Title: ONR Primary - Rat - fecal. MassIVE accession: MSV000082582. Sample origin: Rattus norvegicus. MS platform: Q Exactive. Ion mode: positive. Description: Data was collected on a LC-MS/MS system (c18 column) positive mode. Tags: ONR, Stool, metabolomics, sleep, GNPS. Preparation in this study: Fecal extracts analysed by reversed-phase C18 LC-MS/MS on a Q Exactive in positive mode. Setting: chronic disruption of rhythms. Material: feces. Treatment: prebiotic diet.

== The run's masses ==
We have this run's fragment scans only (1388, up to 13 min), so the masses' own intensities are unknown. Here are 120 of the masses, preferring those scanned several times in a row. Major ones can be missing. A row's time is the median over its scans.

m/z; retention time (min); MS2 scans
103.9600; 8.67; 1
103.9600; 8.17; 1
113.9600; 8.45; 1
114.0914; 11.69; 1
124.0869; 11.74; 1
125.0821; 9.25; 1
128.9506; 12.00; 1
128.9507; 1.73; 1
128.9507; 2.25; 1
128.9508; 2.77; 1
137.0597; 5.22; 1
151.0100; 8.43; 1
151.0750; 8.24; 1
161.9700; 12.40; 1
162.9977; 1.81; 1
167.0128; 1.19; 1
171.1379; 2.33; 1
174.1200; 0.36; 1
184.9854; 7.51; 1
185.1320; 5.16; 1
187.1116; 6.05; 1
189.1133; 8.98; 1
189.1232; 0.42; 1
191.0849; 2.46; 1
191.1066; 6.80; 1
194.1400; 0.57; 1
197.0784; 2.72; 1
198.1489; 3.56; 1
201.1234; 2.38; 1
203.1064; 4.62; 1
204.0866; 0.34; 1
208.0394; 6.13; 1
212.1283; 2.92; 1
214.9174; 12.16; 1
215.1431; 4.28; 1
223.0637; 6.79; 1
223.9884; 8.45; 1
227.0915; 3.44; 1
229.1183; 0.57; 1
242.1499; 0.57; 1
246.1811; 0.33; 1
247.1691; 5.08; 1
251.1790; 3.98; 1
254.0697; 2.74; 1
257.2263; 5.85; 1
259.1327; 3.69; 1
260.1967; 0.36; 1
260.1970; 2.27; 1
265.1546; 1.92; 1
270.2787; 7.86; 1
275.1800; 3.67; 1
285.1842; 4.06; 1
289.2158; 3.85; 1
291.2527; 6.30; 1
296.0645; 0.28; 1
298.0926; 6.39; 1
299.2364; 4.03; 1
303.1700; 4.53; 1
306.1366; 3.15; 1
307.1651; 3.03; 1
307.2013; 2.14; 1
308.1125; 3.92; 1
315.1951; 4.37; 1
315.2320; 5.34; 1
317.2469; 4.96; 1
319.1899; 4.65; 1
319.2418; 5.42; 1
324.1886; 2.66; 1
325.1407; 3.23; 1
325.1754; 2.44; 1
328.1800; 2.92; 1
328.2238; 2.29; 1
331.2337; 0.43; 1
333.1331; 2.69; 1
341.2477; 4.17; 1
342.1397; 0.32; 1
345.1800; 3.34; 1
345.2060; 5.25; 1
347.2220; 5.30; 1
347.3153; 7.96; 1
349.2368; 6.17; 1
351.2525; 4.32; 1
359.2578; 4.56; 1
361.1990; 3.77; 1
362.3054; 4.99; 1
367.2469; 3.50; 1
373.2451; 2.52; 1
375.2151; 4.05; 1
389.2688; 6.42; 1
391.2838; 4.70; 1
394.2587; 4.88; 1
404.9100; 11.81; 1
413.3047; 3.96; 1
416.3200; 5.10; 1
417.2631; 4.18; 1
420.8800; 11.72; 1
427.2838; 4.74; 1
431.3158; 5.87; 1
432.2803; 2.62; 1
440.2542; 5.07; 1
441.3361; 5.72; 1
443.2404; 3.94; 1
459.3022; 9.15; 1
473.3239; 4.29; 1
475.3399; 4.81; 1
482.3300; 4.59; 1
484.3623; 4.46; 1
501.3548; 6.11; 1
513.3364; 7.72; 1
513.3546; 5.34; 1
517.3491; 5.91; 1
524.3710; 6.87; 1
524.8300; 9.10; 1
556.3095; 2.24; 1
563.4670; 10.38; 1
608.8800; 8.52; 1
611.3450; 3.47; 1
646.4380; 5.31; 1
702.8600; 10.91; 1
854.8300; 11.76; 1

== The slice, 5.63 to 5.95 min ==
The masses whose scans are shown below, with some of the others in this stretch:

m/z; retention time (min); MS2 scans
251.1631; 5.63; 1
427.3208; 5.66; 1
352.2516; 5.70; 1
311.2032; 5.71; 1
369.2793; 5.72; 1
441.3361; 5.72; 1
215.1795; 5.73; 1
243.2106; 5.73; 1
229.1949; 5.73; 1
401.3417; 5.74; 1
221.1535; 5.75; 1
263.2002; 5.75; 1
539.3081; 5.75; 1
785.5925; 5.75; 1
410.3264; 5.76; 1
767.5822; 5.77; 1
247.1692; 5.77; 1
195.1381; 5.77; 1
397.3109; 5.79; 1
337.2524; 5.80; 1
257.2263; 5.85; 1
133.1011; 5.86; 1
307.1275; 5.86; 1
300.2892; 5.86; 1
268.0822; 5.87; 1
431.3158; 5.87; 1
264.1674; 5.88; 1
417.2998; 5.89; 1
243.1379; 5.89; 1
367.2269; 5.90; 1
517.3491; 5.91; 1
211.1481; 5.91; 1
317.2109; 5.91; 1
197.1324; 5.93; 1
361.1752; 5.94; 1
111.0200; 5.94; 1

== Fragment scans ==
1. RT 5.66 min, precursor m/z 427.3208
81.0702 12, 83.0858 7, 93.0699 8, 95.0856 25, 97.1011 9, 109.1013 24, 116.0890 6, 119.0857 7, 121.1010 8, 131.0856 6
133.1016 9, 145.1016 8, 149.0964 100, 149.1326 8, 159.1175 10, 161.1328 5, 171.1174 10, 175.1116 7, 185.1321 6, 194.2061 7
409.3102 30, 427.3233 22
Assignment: The ion is C28H43O3+.
Peaks:
81.0702 C6H9+
83.0858 C6H11+
93.0699 C7H9+
95.0856 C7H11+
97.1011 C7H13+
109.1013 C8H13+
119.0857 C9H11+
121.1010 C9H13+
131.0856 C10H11+
133.1016 C10H13+
145.1016 C11H13+
149.0964 C10H13O+
149.1326 C11H17+
159.1175 C12H15+
161.1328 C12H17+
171.1174 C13H15+
175.1116 C12H15O+
185.1321 C14H17+
409.3102 C28H41O2+ (H2O lost)
427.3233 C28H43O3+ precursor

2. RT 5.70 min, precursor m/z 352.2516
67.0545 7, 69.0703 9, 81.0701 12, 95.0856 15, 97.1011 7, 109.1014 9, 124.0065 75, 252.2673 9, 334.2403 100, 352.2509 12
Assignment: Likely formula C17H37NO4S ([M+H]+, ion C17H38NO4S+).
Peaks:
67.0545 C5H7+
69.0703 C5H9+
81.0701 C6H9+
95.0856 C7H11+
97.1011 C7H13+
109.1014 C8H13+
124.0065 C2H6NO3S+
334.2403 C17H36NO3S+ (H2O lost)
352.2509 C17H38NO4S+ precursor

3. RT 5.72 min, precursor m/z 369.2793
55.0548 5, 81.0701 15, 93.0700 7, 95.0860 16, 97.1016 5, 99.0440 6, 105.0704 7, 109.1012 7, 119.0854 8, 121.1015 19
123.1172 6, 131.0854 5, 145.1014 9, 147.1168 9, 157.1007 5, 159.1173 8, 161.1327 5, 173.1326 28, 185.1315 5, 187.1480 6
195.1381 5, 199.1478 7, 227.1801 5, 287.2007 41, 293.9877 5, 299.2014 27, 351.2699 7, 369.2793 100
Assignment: The ion is C25H37O2+.
Peaks:
55.0548 C4H7+
81.0701 C6H9+
93.0700 C7H9+
95.0860 C7H11+
97.1016 C7H13+
99.0440 C5H7O2+
105.0704 C8H9+
109.1012 C8H13+
119.0854 C9H11+
121.1015 C9H13+
123.1172 C9H15+
131.0854 C10H11+
145.1014 C11H13+
147.1168 C11H15+
157.1007 C12H13+
159.1173 C12H15+
161.1327 C12H17+
173.1326 C13H17+
187.1480 C14H19+
195.1381 C12H19O2+
199.1478 C15H19+
227.1801 C17H23+
287.2007 C19H27O2+ (C6H10 lost)
299.2014 C20H27O2+ (C5H10 lost)
351.2699 C25H35O+ (H2O lost)
369.2793 C25H37O2+ precursor

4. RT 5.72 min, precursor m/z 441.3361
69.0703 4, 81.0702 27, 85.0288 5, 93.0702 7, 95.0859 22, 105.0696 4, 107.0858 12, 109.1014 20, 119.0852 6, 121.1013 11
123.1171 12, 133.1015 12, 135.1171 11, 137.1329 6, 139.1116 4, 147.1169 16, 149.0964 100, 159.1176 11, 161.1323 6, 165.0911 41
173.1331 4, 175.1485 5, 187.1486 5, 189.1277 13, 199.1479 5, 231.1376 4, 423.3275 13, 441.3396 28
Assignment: The ion is C29H45O3+.
Peaks:
81.0702 C6H9+
85.0288 C4H5O2+
93.0702 C7H9+
95.0859 C7H11+
105.0696 C8H9+
107.0858 C8H11+
109.1014 C8H13+
119.0852 C9H11+
121.1013 C9H13+
123.1171 C9H15+
133.1015 C10H13+
135.1171 C10H15+
137.1329 C10H17+
147.1169 C11H15+
149.0964 C10H13O+
159.1176 C12H15+
161.1323 C12H17+
165.0911 C10H13O2+
173.1331 C13H17+
175.1485 C13H19+
187.1486 C14H19+
189.1277 C13H17O+
199.1479 C15H19+
231.1376 C15H19O2+
423.3275 C29H43O2+ (H2O lost)
441.3396 C29H45O3+ precursor

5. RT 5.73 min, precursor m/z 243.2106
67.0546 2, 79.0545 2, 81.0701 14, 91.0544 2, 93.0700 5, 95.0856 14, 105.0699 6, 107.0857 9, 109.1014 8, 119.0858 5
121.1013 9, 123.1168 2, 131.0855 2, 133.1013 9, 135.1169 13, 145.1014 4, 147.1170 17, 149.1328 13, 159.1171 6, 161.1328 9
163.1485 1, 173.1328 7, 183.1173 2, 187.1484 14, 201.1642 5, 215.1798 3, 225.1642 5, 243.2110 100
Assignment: The ion is C18H27+.
Peaks:
67.0546 C5H7+
79.0545 C6H7+
81.0701 C6H9+
91.0544 C7H7+
93.0700 C7H9+
95.0856 C7H11+
105.0699 C8H9+
107.0857 C8H11+
109.1014 C8H13+
119.0858 C9H11+
121.1013 C9H13+
123.1168 C9H15+
131.0855 C10H11+
133.1013 C10H13+
135.1169 C10H15+
145.1014 C11H13+ (C7H14 lost)
147.1170 C11H15+ (C7H12 lost)
149.1328 C11H17+ (C7H10 lost)
159.1171 C12H15+ (C6H12 lost)
161.1328 C12H17+ (C6H10 lost)
163.1485 C12H19+ (C6H8 lost)
173.1328 C13H17+ (C5H10 lost)
187.1484 C14H19+ (C4H8 lost)
201.1642 C15H21+ (C3H6 lost)
215.1798 C16H23+ (C2H4 lost)
243.2110 C18H27+ precursor

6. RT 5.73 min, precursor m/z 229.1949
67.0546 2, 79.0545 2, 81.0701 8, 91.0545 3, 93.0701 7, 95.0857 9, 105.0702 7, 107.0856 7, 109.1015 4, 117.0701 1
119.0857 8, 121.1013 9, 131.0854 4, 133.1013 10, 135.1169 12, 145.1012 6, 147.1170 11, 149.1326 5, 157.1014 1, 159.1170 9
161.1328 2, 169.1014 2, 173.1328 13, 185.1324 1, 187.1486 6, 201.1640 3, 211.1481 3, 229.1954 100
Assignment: The ion is C17H25+.
Peaks:
67.0546 C5H7+
79.0545 C6H7+
81.0701 C6H9+
91.0545 C7H7+
93.0701 C7H9+
95.0857 C7H11+
105.0702 C8H9+
107.0856 C8H11+
109.1015 C8H13+
117.0701 C9H9+
119.0857 C9H11+
121.1013 C9H13+
131.0854 C10H11+ (C7H14 lost)
133.1013 C10H13+ (C7H12 lost)
135.1169 C10H15+ (C7H10 lost)
145.1012 C11H13+ (C6H12 lost)
147.1170 C11H15+ (C6H10 lost)
149.1326 C11H17+ (C6H8 lost)
157.1014 C12H13+ (C5H12 lost)
159.1170 C12H15+ (C5H10 lost)
161.1328 C12H17+ (C5H8 lost)
173.1328 C13H17+ (C4H8 lost)
185.1324 C14H17+ (C3H8 lost)
187.1486 C14H19+ (C3H6 lost)
201.1640 C15H21+ (C2H4 lost)
229.1954 C17H25+ precursor

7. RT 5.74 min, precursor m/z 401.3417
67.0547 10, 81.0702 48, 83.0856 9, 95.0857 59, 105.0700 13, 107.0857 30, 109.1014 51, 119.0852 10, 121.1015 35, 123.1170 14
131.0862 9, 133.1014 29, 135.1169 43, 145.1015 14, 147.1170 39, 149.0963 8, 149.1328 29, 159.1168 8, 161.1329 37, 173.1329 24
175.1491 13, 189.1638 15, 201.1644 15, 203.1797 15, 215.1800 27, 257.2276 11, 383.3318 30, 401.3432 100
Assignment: The ion is C27H45O2+. Class: Steroids and steroid derivatives.
Peaks:
67.0547 C5H7+
81.0702 C6H9+
83.0856 C6H11+
95.0857 C7H11+
105.0700 C8H9+
107.0857 C8H11+
109.1014 C8H13+
119.0852 C9H11+
121.1015 C9H13+
123.1170 C9H15+
131.0862 C10H11+
133.1014 C10H13+
135.1169 C10H15+
145.1015 C11H13+
147.1170 C11H15+
149.0963 C10H13O+
149.1328 C11H17+
159.1168 C12H15+
161.1329 C12H17+
173.1329 C13H17+
175.1491 C13H19+
189.1638 C14H21+
201.1644 C15H21+
203.1797 C15H23+
215.1800 C16H23+
257.2276 C19H29+
383.3318 C27H43O+ (H2O lost)
401.3432 C27H45O2+ precursor

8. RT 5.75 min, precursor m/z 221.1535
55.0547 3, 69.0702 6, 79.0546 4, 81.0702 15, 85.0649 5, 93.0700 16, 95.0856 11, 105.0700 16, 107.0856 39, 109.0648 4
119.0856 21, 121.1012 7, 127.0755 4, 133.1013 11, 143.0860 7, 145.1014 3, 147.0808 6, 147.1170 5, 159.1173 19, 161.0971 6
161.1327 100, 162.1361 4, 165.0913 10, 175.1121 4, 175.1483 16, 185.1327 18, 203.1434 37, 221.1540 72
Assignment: The ion is C14H21O2+.
Peaks:
69.0702 C5H9+
79.0546 C6H7+
81.0702 C6H9+
85.0649 C5H9O+
93.0700 C7H9+
95.0856 C7H11+
105.0700 C8H9+
107.0856 C8H11+
109.0648 C7H9O+
119.0856 C9H11+
121.1012 C9H13+
127.0755 C7H11O2+ (C7H10 lost)
133.1013 C10H13+ (C4H8O2 lost)
143.0860 C11H11+
147.0808 C10H11O+ (C4H10O lost)
147.1170 C11H15+ (C3H6O2 lost)
159.1173 C12H15+ (C2H6O2 lost)
161.0971 C11H13O+ (C3H8O lost)
161.1327 C12H17+ (C2H4O2 lost)
165.0913 C10H13O2+ (C4H8 lost)
175.1121 C12H15O+ (C2H6O lost)
175.1483 C13H19+ (CH2O2 lost)
185.1327 C14H17+ (2 H2O lost)
203.1434 C14H19O+ (H2O lost)
221.1540 C14H21O2+ precursor

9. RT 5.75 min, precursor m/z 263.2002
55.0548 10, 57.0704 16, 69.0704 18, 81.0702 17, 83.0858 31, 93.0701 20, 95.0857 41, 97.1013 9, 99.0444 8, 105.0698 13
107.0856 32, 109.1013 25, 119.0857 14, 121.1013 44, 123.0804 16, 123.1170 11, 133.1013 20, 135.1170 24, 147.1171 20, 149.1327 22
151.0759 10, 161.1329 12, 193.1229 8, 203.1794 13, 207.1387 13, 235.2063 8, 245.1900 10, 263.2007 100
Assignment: The ion is C17H27O2+.
Peaks:
55.0548 C4H7+
57.0704 C4H9+
69.0704 C5H9+
81.0702 C6H9+
83.0858 C6H11+
93.0701 C7H9+
95.0857 C7H11+
97.1013 C7H13+
99.0444 C5H7O2+
105.0698 C8H9+
107.0856 C8H11+
109.1013 C8H13+
119.0857 C9H11+
121.1013 C9H13+
123.0804 C8H11O+
123.1170 C9H15+
133.1013 C10H13+
135.1170 C10H15+
147.1171 C11H15+
149.1327 C11H17+
151.0759 C9H11O2+
161.1329 C12H17+
193.1229 C12H17O2+ (C5H10 lost)
203.1794 C15H23+ (C2H4O2 lost)
207.1387 C13H19O2+ (C4H8 lost)
235.2063 C16H27O+ (CO lost)
245.1900 C17H25O+ (H2O lost)
263.2007 C17H27O2+ precursor

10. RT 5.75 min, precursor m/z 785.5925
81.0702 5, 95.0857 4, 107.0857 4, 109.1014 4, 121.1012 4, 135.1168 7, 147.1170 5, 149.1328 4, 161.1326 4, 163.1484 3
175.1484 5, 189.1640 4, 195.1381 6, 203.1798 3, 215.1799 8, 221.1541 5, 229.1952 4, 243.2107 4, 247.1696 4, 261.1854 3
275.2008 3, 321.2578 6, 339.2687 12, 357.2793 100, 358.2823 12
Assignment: The ion is C48H81O8+. Class: Steroids and steroid derivatives.
Peaks:
81.0702 C6H9+
95.0857 C7H11+
109.1014 C8H13+
135.1168 C10H15+
147.1170 C11H15+
149.1328 C11H17+
161.1326 C12H17+
175.1484 C13H19+
195.1381 C12H19O2+
215.1799 C16H23+
221.1541 C14H21O2+
229.1952 C17H25+
243.2107 C18H27+
247.1696 C16H23O2+
321.2578 C24H33+
339.2687 C24H35O+
357.2793 C24H37O2+

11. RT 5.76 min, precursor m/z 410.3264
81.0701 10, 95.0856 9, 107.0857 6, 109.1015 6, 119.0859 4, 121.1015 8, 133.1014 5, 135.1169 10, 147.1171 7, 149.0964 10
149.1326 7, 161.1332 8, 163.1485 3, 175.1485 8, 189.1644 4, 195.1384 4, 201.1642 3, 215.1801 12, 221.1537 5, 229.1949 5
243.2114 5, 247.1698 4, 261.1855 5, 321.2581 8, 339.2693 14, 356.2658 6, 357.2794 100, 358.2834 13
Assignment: [M+NH4]+ of C24H40O4: ChenoDeoxyCholic acid, CC(CCC(=O)O)C1CCC2C3C(O)CC4CC(O)CCC4(C)C3CCC12C, or an isomer much like it. Class: Steroids and steroid derivatives.
Peaks:
81.0701 C6H9+
95.0856 C7H11+
107.0857 C8H11+
109.1015 C8H13+
121.1015 C9H13+
133.1014 C10H13+
135.1169 C10H15+
147.1171 C11H15+
149.0964 C10H13O+
149.1326 C11H17+
161.1332 C12H17+
175.1485 C13H19+
195.1384 C12H19O2+
215.1801 C16H23+
221.1537 C14H21O2+
321.2581 C24H33+
339.2693 C24H35O+
357.2794 C24H37O2+ (2 H2O + NH3 lost)

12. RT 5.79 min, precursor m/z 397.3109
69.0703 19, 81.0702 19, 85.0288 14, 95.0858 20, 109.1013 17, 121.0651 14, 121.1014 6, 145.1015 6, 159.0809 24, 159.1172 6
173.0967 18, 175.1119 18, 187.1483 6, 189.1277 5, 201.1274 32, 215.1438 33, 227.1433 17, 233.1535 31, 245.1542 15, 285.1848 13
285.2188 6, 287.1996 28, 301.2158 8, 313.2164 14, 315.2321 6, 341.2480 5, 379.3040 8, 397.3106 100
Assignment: The ion is C27H41O2+. Class: Steroids and steroid derivatives.
Peaks:
69.0703 C5H9+
81.0702 C6H9+
85.0288 C4H5O2+
95.0858 C7H11+
109.1013 C8H13+
121.0651 C8H9O+
121.1014 C9H13+
145.1015 C11H13+
159.0809 C11H11O+
159.1172 C12H15+
173.0967 C12H13O+
175.1119 C12H15O+
187.1483 C14H19+
189.1277 C13H17O+
201.1274 C14H17O+
215.1438 C15H19O+
227.1433 C16H19O+
233.1535 C15H21O2+
245.1542 C16H21O2+
285.1848 C19H25O2+
287.1996 C19H27O2+
301.2158 C20H29O2+ (C7H12 lost)
313.2164 C21H29O2+ (C6H12 lost)
315.2321 C21H31O2+ (C6H10 lost)
341.2480 C23H33O2+ (C4H8 lost)
397.3106 C27H41O2+ precursor

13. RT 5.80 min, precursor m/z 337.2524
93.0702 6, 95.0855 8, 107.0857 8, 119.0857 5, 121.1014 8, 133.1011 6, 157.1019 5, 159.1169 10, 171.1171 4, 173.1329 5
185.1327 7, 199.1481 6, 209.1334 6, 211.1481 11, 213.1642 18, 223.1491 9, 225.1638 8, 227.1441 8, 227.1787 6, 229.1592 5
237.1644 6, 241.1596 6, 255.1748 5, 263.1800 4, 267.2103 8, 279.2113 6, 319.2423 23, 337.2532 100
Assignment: The ion is C24H33O+.
Peaks:
93.0702 C7H9+
95.0855 C7H11+
107.0857 C8H11+
119.0857 C9H11+
121.1014 C9H13+
133.1011 C10H13+
157.1019 C12H13+
159.1169 C12H15+
171.1171 C13H15+
173.1329 C13H17+
185.1327 C14H17+
199.1481 C15H19+
209.1334 C16H17+
211.1481 C16H19+
213.1642 C16H21+
223.1491 C17H19+
225.1638 C17H21+
227.1441 C16H19O+
227.1787 C17H23+
229.1592 C16H21O+
237.1644 C18H21+
241.1596 C17H21O+ (C7H12 lost)
255.1748 C18H23O+ (C6H10 lost)
263.1800 C20H23+ (C4H10O lost)
267.2103 C20H27+ (C4H6O lost)
279.2113 C21H27+ (C3H6O lost)
319.2423 C24H31+ (H2O lost)
337.2532 C24H33O+ precursor

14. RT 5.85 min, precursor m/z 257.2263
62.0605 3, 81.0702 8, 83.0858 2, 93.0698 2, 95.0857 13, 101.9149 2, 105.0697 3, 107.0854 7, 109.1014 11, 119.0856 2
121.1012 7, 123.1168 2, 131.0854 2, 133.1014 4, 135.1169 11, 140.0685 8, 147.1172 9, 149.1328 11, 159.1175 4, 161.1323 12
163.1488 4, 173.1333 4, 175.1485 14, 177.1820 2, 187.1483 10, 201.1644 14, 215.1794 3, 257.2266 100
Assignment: The ion is C19H29+.
Peaks:
81.0702 C6H9+
83.0858 C6H11+
93.0698 C7H9+
95.0857 C7H11+
105.0697 C8H9+
107.0854 C8H11+
109.1014 C8H13+
119.0856 C9H11+
121.1012 C9H13+
123.1168 C9H15+
131.0854 C10H11+
133.1014 C10H13+
135.1169 C10H15+
147.1172 C11H15+
149.1328 C11H17+
159.1175 C12H15+ (C7H14 lost)
161.1323 C12H17+ (C7H12 lost)
163.1488 C12H19+ (C7H10 lost)
173.1333 C13H17+ (C6H12 lost)
175.1485 C13H19+ (C6H10 lost)
187.1483 C14H19+ (C5H10 lost)
201.1644 C15H21+ (C4H8 lost)
215.1794 C16H23+ (C3H6 lost)
257.2266 C19H29+ precursor
Candidates, with the chance of each:
Androstane-3,17-diol, CC12CCC3C(CCC4CC(O)CCC43C)C1CCC2O as [M+H-2H2O]+: 0.08
CC12CCCC1C1CC=C3CC(O)CCC3(C)C1CC2 as [M+H-H2O]+: 0.08
CC12CCCC=C1CCC1C2CCC2(C)C(O)CCC12 as [M+H-H2O]+: 0.08
none of these: 0.76

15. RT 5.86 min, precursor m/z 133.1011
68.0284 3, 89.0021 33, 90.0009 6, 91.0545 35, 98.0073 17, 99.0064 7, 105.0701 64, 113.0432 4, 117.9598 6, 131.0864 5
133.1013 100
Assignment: The ion is C10H13+. May be an in-source fragment.
Peaks:
91.0545 C7H7+ (C3H6 lost)
105.0701 C8H9+ (C2H4 lost)
133.1013 C10H13+ precursor

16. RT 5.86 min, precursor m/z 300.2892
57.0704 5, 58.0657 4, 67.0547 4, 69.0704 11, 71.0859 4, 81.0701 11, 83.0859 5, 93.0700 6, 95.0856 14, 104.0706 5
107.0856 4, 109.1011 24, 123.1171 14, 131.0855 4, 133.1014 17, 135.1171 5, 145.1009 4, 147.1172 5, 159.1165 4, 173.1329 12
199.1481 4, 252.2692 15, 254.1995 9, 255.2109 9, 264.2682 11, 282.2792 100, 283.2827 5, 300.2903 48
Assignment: Likely formula C18H37NO2 ([M+H]+, ion C18H38NO2+).
Peaks:
57.0704 C4H9+
67.0547 C5H7+
69.0704 C5H9+
81.0701 C6H9+
83.0859 C6H11+
93.0700 C7H9+
95.0856 C7H11+
104.0706 C4H10NO2+
107.0856 C8H11+
109.1011 C8H13+
123.1171 C9H15+
133.1014 C10H13+
135.1171 C10H15+
147.1172 C11H15+
252.2692 C17H34N+ (CH4O2 lost)
264.2682 C18H34N+ (2 H2O lost)
282.2792 C18H36NO+ (H2O lost)
300.2903 C18H38NO2+ precursor

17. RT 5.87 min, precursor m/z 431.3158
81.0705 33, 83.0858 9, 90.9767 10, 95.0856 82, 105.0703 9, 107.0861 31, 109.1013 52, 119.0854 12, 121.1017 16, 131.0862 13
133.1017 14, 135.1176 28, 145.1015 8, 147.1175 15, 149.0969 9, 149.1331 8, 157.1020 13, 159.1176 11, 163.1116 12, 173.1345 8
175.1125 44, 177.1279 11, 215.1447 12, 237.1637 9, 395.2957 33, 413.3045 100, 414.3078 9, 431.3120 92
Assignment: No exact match. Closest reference: ChenoDeoxyCholic acid, CC(CCC(=O)O)C1CCC2C3C(O)CC4CC(O)CCC4(C)C3CCC12C ([M+H-H2O]+ 375.2894), shifted by +56.0262 (+C3H4O). 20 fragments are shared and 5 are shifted. That gives C27H43O4+. The link is tentative.
Peaks:
81.0705 C6H9+
83.0858 C6H11+
95.0856 C7H11+
105.0703 C8H9+
107.0861 C8H11+
109.1013 C8H13+
119.0854 C9H11+
121.1017 C9H13+
131.0862 C10H11+
133.1017 C10H13+
135.1176 C10H15+
145.1015 C11H13+
147.1175 C11H15+
149.0969 C10H13O+
149.1331 C11H17+
157.1020 C12H13+
159.1176 C12H15+
163.1116 C11H15O+
175.1125 C12H15O+
177.1279 C12H17O+
395.2957 C27H39O2+ (2 H2O lost)
413.3045 C27H41O3+ (H2O lost)
431.3120 C27H43O4+ precursor

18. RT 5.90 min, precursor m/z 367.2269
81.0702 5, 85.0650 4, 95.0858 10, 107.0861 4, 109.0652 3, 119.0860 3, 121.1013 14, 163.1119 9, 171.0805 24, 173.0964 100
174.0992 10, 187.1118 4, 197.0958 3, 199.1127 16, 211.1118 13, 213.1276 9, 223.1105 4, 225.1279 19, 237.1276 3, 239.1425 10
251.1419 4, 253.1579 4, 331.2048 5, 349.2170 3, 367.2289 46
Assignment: The ion is C24H31O3+. Class: Steroids and steroid derivatives.
Peaks:
81.0702 C6H9+
85.0650 C5H9O+
95.0858 C7H11+
107.0861 C8H11+
121.1013 C9H13+
163.1119 C11H15O+
171.0805 C12H11O+
173.0964 C12H13O+
199.1127 C14H15O+
211.1118 C15H15O+
213.1276 C15H17O+
225.1279 C16H17O+
239.1425 C17H19O+
331.2048 C24H27O+ (2 H2O lost)
367.2289 C24H31O3+ precursor

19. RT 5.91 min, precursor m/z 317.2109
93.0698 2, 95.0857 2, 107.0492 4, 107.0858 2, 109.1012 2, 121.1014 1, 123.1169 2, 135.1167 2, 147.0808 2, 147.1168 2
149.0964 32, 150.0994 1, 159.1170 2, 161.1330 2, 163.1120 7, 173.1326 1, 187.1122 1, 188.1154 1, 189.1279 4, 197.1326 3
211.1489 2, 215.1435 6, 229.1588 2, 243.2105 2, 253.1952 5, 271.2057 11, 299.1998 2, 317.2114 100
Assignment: Likely formula C20H28O3 ([M+H]+, ion C20H29O3+). Class: Prenol lipids.
Peaks:
93.0698 C7H9+
95.0857 C7H11+
107.0492 C7H7O+
107.0858 C8H11+
109.1012 C8H13+
123.1169 C9H15+
135.1167 C10H15+
147.0808 C10H11O+
147.1168 C11H15+
149.0964 C10H13O+
159.1170 C12H15+
161.1330 C12H17+
163.1120 C11H15O+
189.1279 C13H17O+
197.1326 C15H17+
211.1489 C16H19+
215.1435 C15H19O+
229.1588 C16H21O+ (C4H8O2 lost)
243.2105 C18H27+ (C2H2O3 lost)
253.1952 C19H25+ (CH2O2 + H2O lost)
271.2057 C19H27O+ (CH2O2 lost)
299.1998 C20H27O2+ (H2O lost)
317.2114 C20H29O3+ precursor
Candidates for C20H28O3 [M+H]+, with the chance of each:
CC(C)C1C=CC2=C(CCC3C(C)(C(=O)O)CCCC23C)C1=O: 0.44
C=CC1(C)CC2CCC3C(C)(C(=O)O)CCCC3(C)C2=CC1=O: 0.13
CC(C)C1=CC2=CCC3C(C)(C(=O)O)CCCC3(C)C2CC1=O: 0.11
C=C1C(=O)C23CCC1CC2C1(C)CCCC(C)(C(=O)O)C1CC3: 0.07
CC1=CC23CCC4C(C)(C(=O)O)CCCC4(C)C2CC1C(=O)C3: 0.04
none of these: 0.21

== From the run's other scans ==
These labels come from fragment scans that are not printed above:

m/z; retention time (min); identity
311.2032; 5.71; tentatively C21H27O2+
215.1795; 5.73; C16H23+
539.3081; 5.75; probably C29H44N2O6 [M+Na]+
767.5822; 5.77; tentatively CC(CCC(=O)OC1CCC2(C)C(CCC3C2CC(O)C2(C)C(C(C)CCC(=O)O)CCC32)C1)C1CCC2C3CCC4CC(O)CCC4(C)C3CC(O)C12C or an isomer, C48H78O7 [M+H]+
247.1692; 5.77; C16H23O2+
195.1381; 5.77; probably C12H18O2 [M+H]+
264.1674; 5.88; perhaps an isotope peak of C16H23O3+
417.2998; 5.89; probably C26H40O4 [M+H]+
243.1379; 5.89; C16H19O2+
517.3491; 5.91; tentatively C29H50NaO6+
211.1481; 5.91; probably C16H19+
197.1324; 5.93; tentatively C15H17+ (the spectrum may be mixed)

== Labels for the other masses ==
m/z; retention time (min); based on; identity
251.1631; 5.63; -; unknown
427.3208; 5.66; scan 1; C28H43O3+
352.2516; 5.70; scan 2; probably C17H37NO4S [M+H]+
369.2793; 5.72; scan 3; C25H37O2+
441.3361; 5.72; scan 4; C29H45O3+
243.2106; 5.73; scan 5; C18H27+
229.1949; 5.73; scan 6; C17H25+
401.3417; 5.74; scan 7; C27H45O2+
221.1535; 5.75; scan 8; C14H21O2+
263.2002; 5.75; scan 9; C17H27O2+
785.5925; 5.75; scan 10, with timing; probably [2M+H]+ of the molecule that gives 410.3264 (ChenoDeoxyCholic acid or an isomer)
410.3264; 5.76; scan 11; ChenoDeoxyCholic acid or an isomer, C24H40O4 [M+NH4]+
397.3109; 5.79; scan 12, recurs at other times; C27H41O2+ (perhaps background, or a peak's tail)
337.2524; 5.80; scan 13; C24H33O+
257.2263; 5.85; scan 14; C19H29+
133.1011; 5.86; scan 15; C10H13+
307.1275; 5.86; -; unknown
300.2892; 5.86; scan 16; probably C18H37NO2 [M+H]+
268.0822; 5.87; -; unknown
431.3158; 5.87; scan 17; C27H43O4+
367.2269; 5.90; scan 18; C24H31O3+
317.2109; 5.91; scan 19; probably C20H28O3 [M+H]+
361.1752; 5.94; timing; probably [M+2Na-H]+ of the molecule that gives 317.2109 (C20H28O3)
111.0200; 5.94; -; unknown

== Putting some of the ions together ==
- At 5.76 min, 2 masses probably come from one molecule, ChenoDeoxyCholic acid or an isomer (C24H40O4): 410.3264 [M+NH4]+ and 785.5925 [2M+H]+.
- At 5.91 min, 2 masses probably come from one molecule, C20H28O3: 317.2109 [M+H]+ and 361.1752 [M+2Na-H]+.